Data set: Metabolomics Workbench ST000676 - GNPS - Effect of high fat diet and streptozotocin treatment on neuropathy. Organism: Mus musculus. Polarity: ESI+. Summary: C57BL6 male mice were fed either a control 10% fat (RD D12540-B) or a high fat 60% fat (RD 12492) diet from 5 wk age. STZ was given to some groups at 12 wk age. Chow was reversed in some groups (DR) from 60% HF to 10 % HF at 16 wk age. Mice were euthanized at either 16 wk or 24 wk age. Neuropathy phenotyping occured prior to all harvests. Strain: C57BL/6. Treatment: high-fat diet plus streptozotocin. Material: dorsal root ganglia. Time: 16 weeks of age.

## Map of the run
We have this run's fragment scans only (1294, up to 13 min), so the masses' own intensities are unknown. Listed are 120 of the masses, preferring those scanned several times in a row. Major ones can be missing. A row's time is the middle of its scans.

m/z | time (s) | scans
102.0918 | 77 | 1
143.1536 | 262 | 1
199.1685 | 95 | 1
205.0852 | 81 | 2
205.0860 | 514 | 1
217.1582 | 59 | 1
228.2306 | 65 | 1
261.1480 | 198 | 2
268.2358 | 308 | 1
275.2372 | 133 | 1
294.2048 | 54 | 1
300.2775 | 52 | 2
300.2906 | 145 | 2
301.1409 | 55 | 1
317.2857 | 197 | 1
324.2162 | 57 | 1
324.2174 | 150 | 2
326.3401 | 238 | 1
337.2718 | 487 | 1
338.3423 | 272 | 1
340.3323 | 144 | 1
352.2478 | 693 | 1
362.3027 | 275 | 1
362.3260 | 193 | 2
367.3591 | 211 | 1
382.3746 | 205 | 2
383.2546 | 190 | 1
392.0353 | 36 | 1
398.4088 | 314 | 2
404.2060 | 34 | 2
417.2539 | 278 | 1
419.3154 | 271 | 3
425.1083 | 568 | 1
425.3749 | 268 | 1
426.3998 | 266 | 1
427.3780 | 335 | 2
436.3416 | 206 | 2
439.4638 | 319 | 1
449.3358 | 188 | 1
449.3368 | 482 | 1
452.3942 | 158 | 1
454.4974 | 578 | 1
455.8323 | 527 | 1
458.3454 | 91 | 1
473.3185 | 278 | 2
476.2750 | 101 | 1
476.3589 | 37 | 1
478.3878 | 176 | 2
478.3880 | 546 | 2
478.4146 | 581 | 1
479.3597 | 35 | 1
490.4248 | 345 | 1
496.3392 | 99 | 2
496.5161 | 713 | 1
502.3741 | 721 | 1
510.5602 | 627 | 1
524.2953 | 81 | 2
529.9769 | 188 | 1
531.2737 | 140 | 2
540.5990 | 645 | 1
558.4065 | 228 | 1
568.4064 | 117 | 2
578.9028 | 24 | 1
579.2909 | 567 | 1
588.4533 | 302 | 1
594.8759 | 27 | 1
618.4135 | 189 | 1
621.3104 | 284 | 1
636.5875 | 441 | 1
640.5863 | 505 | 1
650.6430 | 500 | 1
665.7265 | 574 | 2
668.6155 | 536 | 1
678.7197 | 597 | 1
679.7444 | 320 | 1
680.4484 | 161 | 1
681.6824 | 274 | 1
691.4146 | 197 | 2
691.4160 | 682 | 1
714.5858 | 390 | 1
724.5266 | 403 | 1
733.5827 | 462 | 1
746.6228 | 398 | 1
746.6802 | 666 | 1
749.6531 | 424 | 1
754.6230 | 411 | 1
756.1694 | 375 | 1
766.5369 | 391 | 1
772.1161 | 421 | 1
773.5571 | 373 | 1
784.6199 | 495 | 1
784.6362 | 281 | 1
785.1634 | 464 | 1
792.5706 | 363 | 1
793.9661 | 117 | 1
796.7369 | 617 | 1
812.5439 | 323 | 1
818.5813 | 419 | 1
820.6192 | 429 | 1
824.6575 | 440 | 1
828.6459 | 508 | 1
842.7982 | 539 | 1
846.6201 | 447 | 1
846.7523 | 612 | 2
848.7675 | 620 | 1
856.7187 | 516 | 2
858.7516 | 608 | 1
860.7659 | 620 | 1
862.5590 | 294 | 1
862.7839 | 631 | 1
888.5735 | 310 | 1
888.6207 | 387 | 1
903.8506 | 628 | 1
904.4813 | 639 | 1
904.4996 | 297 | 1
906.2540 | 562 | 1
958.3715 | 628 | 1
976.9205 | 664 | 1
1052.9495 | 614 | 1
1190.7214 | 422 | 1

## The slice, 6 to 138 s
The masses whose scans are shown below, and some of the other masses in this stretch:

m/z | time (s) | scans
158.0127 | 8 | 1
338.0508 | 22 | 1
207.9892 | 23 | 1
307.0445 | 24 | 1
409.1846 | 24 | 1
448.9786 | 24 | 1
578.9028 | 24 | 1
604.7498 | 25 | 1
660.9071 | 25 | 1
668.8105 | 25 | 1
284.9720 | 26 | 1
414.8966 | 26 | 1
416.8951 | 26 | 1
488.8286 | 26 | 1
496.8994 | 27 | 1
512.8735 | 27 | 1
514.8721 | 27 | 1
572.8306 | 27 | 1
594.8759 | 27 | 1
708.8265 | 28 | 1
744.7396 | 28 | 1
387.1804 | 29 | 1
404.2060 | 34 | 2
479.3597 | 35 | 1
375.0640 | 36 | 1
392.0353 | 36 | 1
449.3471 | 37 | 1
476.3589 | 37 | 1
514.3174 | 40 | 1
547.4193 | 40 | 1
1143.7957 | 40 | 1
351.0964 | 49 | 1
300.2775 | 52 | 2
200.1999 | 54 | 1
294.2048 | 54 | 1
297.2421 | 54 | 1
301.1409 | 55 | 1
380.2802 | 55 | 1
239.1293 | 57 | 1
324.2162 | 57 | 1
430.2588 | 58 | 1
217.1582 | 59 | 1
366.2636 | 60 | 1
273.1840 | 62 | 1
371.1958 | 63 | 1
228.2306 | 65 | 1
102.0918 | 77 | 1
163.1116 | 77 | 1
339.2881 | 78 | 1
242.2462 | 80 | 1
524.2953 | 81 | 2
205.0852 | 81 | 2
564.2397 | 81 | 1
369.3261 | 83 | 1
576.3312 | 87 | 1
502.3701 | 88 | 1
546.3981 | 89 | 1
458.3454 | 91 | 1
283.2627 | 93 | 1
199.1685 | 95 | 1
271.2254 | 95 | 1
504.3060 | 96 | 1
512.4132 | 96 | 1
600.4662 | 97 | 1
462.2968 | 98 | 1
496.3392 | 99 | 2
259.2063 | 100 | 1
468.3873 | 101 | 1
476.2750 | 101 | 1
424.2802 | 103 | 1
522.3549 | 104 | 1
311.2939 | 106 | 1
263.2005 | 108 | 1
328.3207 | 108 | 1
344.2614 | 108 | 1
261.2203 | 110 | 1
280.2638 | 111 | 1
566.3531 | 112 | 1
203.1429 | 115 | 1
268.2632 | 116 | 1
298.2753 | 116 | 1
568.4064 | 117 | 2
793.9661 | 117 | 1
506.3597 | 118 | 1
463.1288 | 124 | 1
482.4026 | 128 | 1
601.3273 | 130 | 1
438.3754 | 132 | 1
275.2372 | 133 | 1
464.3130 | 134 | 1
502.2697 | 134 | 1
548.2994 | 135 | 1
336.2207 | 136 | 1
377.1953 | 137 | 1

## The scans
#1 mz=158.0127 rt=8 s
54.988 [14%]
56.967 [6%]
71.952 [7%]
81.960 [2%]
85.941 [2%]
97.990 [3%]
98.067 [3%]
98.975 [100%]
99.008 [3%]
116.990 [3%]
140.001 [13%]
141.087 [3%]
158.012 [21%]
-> Reads as inorganic or metal-containing ion.

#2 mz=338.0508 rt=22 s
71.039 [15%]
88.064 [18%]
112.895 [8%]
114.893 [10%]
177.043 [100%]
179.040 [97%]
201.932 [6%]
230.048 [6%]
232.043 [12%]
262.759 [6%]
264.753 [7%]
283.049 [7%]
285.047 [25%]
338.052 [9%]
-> Reads as inorganic or metal-containing ion. This scan alone may not settle the call.

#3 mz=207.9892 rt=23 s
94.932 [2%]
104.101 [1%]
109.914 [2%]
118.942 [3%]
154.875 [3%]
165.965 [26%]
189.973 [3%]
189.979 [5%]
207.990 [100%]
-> Reads as inorganic or metal-containing ion.

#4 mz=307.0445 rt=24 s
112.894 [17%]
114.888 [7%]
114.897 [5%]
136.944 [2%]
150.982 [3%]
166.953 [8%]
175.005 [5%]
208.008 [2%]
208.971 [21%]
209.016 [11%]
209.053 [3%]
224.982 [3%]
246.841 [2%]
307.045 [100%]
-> Reads as inorganic or metal-containing ion.

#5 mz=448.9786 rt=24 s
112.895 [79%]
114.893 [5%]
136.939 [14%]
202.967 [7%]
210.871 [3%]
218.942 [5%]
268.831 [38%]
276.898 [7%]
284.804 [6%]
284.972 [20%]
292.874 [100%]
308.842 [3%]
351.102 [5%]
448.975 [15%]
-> Reads as inorganic or metal-containing ion.

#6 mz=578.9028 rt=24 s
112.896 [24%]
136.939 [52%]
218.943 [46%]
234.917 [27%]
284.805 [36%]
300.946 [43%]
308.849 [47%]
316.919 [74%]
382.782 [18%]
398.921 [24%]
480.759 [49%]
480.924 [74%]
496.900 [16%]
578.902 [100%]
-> Reads as inorganic or metal-containing ion.

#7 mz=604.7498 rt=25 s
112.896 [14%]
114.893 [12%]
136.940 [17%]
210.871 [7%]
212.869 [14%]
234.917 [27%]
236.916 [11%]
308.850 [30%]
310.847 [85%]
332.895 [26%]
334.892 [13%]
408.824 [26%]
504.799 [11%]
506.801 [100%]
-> Reads as inorganic or metal-containing ion.

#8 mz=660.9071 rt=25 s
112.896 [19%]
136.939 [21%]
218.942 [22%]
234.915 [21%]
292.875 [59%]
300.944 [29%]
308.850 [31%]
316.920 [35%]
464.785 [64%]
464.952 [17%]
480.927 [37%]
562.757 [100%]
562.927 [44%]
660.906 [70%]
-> Reads as inorganic or metal-containing ion.

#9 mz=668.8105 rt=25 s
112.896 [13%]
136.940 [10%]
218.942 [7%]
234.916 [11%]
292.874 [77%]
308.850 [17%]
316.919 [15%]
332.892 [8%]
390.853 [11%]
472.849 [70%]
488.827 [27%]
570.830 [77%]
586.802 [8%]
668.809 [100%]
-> Reads as inorganic or metal-containing ion.

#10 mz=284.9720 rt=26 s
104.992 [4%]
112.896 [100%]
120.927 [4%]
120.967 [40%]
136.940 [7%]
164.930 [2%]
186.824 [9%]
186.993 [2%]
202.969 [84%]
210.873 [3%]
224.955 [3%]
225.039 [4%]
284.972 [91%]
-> Reads as inorganic or metal-containing ion.

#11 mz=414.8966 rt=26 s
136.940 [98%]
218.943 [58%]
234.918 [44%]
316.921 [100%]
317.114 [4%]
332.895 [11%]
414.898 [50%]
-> Reads as inorganic or metal-containing ion.

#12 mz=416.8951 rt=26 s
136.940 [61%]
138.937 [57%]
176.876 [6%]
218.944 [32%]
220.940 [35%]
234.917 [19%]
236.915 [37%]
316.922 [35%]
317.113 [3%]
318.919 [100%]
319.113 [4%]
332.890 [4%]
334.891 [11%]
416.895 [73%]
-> Reads as inorganic or metal-containing ion.

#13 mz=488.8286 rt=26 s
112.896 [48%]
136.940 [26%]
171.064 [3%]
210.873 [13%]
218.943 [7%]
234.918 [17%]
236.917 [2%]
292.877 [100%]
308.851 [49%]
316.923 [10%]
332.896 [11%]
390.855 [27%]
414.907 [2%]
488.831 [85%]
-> Reads as inorganic or metal-containing ion.

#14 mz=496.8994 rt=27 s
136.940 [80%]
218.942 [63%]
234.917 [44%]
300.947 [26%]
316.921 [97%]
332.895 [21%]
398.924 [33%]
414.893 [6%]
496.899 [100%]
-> Reads as inorganic or metal-containing ion.

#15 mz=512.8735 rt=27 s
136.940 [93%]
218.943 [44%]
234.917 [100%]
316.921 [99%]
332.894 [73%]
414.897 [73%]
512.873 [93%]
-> Reads as inorganic or metal-containing ion.

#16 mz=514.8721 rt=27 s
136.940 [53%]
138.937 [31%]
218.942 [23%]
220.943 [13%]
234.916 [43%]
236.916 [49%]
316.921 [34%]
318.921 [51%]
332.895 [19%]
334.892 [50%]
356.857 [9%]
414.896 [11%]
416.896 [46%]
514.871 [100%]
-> Reads as inorganic or metal-containing ion.

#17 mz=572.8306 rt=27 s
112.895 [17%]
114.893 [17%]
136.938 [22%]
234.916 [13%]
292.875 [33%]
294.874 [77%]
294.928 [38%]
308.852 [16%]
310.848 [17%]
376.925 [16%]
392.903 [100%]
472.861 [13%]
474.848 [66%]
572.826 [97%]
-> Reads as inorganic or metal-containing ion.

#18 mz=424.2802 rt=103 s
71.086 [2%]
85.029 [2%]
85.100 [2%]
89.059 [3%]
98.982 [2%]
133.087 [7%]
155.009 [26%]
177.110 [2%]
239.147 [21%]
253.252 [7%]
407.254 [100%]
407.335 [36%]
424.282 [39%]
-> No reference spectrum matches. Formula: undetermined. Mass differences fit NH3 to 407.254. Fragments with one fitting formula: 133.087 C6H13O3+.

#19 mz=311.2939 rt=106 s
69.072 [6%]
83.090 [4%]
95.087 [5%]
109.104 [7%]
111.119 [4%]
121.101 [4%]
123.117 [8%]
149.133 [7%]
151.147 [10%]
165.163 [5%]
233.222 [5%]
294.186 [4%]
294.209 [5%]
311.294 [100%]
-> The ion is C20H39O2+.

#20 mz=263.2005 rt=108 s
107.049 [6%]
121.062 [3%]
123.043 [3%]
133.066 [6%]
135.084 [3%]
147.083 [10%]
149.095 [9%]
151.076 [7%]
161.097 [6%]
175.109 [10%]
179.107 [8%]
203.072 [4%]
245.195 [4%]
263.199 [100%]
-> The ion is C17H27O2+. This scan alone may not settle the call.

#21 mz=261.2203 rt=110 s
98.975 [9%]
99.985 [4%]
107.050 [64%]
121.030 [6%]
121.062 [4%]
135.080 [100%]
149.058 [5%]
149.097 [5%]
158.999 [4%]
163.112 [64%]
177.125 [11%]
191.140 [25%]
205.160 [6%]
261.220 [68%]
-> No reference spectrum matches. Candidate ion formulas, none certain: C18H29O+ 0.92. If C18H29O+: assigned product ions: 163.112 C11H15O+, 149.097 C10H13O+, 135.080 C9H11O+, 107.050 C7H7O+.

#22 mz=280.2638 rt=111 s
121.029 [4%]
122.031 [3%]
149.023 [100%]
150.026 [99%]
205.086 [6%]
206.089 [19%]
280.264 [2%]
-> Ion formula probably C18H34NO+. Another ion of the same compound would help confirm this. Much of the strong signal is not assigned to this ion.

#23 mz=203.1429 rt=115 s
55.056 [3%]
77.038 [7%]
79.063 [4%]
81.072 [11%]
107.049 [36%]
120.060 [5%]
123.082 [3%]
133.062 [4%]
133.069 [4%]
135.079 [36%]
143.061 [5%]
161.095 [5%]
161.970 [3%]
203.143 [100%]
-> The ion is C14H19O+. This scan alone may not settle the call.
Ranked candidates for C14H20O2 [M+H-H2O]+: 1-(4-ethoxyphenyl)cyclohexan-1-ol, CCOc1ccc(C2(O)CCCCC2)cc1 22%; something else 78%
Peak assignments: 77.038 C6H5+; 107.049 C7H7O+ loss of C7H12; 135.079 C9H11O+ loss of C5H8; 161.095 C11H13O+ loss of C3H6; 203.143 C14H19O+ (precursor)

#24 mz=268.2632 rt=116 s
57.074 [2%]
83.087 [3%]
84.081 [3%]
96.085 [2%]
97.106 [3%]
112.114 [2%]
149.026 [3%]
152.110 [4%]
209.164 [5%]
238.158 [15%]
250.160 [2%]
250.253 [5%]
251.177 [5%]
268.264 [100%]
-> Ion formula probably C17H34NO+.

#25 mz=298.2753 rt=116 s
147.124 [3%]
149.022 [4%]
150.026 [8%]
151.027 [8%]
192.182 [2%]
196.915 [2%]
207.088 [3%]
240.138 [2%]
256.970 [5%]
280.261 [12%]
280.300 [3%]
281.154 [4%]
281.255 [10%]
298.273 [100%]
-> The ion is C18H36NO2+. This scan alone may not settle the call.

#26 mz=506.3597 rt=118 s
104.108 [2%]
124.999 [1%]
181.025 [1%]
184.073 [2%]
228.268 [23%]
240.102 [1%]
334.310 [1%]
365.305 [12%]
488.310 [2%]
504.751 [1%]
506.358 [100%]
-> Ion formula probably C26H53NO6P+. This scan alone may not settle the call.
Peak assignments: 124.999 C2H6O4P+; 181.025 C5H10O5P+; 184.073 C5H15NO4P+; 228.268 C15H34N+; 365.305 C23H41O3+; 506.358 C26H53NO6P+ (precursor)

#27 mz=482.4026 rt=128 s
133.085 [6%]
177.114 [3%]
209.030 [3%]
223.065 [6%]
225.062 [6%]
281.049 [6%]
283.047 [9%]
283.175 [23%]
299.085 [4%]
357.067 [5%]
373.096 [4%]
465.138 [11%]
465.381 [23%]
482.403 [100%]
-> The ion is C25H56NO7+. This scan alone may not settle the call.

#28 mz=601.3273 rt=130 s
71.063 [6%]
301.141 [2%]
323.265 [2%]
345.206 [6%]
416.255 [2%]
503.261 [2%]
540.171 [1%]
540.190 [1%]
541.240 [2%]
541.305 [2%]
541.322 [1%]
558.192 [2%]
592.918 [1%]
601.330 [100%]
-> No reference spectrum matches. Formula: undetermined. Mass differences fit C2H4O2 to 541.305.

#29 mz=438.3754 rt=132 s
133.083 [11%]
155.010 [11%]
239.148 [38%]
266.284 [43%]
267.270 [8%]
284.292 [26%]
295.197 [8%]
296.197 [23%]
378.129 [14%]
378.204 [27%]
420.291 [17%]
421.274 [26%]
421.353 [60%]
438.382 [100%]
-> C23H52NO6+; most likely C23H48O6 as [M+NH4]+. No structure assigned.

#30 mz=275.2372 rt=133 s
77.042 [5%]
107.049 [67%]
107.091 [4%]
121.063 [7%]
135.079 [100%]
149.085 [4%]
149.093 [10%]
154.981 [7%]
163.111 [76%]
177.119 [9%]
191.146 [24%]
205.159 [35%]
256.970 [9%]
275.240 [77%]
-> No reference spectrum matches. Candidate ion formulas, none certain: C19H31O+ 0.80. If C19H31O+: assigned product ions: 205.159 C14H21O+, 163.111 C11H15O+, 135.079 C9H11O+, 107.049 C7H7O+.

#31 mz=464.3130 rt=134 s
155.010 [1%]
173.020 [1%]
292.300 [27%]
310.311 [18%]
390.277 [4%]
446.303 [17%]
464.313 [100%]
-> [M+H]+ of LPE O-18:2, C23H46NO6P.
Peak assignments: 292.300 C20H38N+; 310.311 C20H40NO+; 390.277 C20H41NO4P+ loss of C3H6O2; 446.303 C23H45NO5P+ loss of H2O; 464.313 C23H47NO6P+ (precursor)

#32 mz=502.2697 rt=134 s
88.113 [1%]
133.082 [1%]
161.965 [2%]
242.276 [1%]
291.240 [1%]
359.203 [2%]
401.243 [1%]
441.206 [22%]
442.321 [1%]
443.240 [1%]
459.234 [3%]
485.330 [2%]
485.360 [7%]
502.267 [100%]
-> Elutes with scan 31, and together they fit one molecule, C23H46NO6P, as [M+H]+ there and [M+K]+ here. The ion is then C23H46KNO6P+.

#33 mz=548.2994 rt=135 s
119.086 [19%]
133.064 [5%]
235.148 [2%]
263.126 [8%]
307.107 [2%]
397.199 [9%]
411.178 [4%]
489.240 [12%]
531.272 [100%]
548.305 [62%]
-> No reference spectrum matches. Candidate ion formulas, none certain: C25H46N3O8S+ 0.34. Mass differences fit NH3 to 531.272. Fragments with one fitting formula: 119.086 C9H11+.

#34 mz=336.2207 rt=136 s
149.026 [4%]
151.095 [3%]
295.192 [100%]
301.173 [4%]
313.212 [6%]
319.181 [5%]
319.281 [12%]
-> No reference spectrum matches. Candidate ion formulas, none certain: C16H34NO4S+ 0.24.

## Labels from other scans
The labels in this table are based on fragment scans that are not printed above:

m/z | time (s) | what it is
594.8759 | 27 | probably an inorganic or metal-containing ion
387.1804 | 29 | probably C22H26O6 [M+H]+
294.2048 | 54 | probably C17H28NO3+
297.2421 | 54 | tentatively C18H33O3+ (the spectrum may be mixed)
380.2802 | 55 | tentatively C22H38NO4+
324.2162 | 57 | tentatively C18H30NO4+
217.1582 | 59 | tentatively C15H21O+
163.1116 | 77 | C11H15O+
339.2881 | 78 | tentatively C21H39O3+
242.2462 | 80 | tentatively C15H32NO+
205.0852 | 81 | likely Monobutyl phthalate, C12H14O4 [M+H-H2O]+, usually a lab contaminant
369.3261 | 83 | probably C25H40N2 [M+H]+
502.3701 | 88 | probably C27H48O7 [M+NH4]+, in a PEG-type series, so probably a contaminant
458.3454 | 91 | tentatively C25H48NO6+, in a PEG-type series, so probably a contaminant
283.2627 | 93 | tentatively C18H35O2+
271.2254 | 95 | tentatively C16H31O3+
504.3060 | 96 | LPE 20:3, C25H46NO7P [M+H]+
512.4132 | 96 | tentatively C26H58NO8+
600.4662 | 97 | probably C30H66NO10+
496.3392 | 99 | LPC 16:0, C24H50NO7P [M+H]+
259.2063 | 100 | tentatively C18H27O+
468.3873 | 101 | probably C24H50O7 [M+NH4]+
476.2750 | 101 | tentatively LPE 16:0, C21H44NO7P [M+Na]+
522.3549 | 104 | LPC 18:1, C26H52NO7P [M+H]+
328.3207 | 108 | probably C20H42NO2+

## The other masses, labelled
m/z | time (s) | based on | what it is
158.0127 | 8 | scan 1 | probably an inorganic or metal-containing ion
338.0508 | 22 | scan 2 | probably an inorganic or metal-containing ion
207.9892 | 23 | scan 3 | probably an inorganic or metal-containing ion
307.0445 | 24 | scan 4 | probably an inorganic or metal-containing ion
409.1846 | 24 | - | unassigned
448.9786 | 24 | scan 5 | probably an inorganic or metal-containing ion
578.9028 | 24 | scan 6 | probably an inorganic or metal-containing ion
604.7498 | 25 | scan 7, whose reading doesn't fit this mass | unassigned
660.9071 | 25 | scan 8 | probably an inorganic or metal-containing ion
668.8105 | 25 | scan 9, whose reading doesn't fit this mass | unassigned
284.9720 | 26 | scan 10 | probably an inorganic or metal-containing ion
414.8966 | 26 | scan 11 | probably an inorganic or metal-containing ion
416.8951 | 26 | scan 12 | probably an inorganic or metal-containing ion
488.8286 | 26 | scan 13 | probably an inorganic or metal-containing ion
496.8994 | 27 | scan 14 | probably an inorganic or metal-containing ion
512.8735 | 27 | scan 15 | probably an inorganic or metal-containing ion
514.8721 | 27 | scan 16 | probably an inorganic or metal-containing ion
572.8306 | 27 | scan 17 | probably an inorganic or metal-containing ion
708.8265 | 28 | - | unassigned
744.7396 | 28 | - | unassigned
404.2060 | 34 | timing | probably [M+NH4]+ of the molecule that gives 387.1804 (C22H26O6)
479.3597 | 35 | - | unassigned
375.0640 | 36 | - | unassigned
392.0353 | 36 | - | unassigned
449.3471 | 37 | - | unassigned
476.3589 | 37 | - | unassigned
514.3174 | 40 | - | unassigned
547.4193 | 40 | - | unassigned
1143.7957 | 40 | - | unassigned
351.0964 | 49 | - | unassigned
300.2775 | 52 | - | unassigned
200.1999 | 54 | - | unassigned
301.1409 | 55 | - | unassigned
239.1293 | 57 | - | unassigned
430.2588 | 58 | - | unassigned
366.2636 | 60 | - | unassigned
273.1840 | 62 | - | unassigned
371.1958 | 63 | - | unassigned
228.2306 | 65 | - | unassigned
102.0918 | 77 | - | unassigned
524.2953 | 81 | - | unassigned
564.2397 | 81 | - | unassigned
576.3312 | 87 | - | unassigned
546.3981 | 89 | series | probably a PEG-type polymer or detergent, in a series 44.026 Da apart in neutral mass
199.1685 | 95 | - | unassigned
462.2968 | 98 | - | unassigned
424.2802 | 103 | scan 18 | unassigned
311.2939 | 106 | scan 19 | probably C20H39O2+
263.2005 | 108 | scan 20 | probably C17H27O2+
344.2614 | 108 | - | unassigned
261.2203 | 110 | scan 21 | unassigned
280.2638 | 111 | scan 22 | tentatively C18H34NO+ (the spectrum may be mixed)
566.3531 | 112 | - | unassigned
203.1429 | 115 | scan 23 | probably C14H19O+
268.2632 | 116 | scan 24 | tentatively C17H34NO+
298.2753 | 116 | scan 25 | probably C18H36NO2+
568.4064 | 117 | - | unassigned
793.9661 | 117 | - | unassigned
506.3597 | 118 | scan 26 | tentatively C26H53NO6P+
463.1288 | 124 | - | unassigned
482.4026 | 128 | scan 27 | probably C25H56NO7+
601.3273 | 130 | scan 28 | unassigned
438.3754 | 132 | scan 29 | probably C23H48O6 [M+NH4]+
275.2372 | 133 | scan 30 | unassigned
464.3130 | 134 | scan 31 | LPE O-18:2, C23H46NO6P [M+H]+
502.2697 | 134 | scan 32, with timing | probably [M+K]+ of the molecule that gives 464.3130 (LPE O-18:2)
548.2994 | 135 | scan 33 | unassigned
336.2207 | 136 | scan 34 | unassigned
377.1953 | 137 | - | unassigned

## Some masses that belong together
- At 29 s, 2 masses probably come from one molecule, C22H26O6: 387.1804 [M+H]+ and 404.2060 [M+NH4]+.
- At 134 s, 2 masses probably come from one molecule, LPE O-18:2 (C23H46NO6P): 464.3130 [M+H]+ and 502.2697 [M+K]+.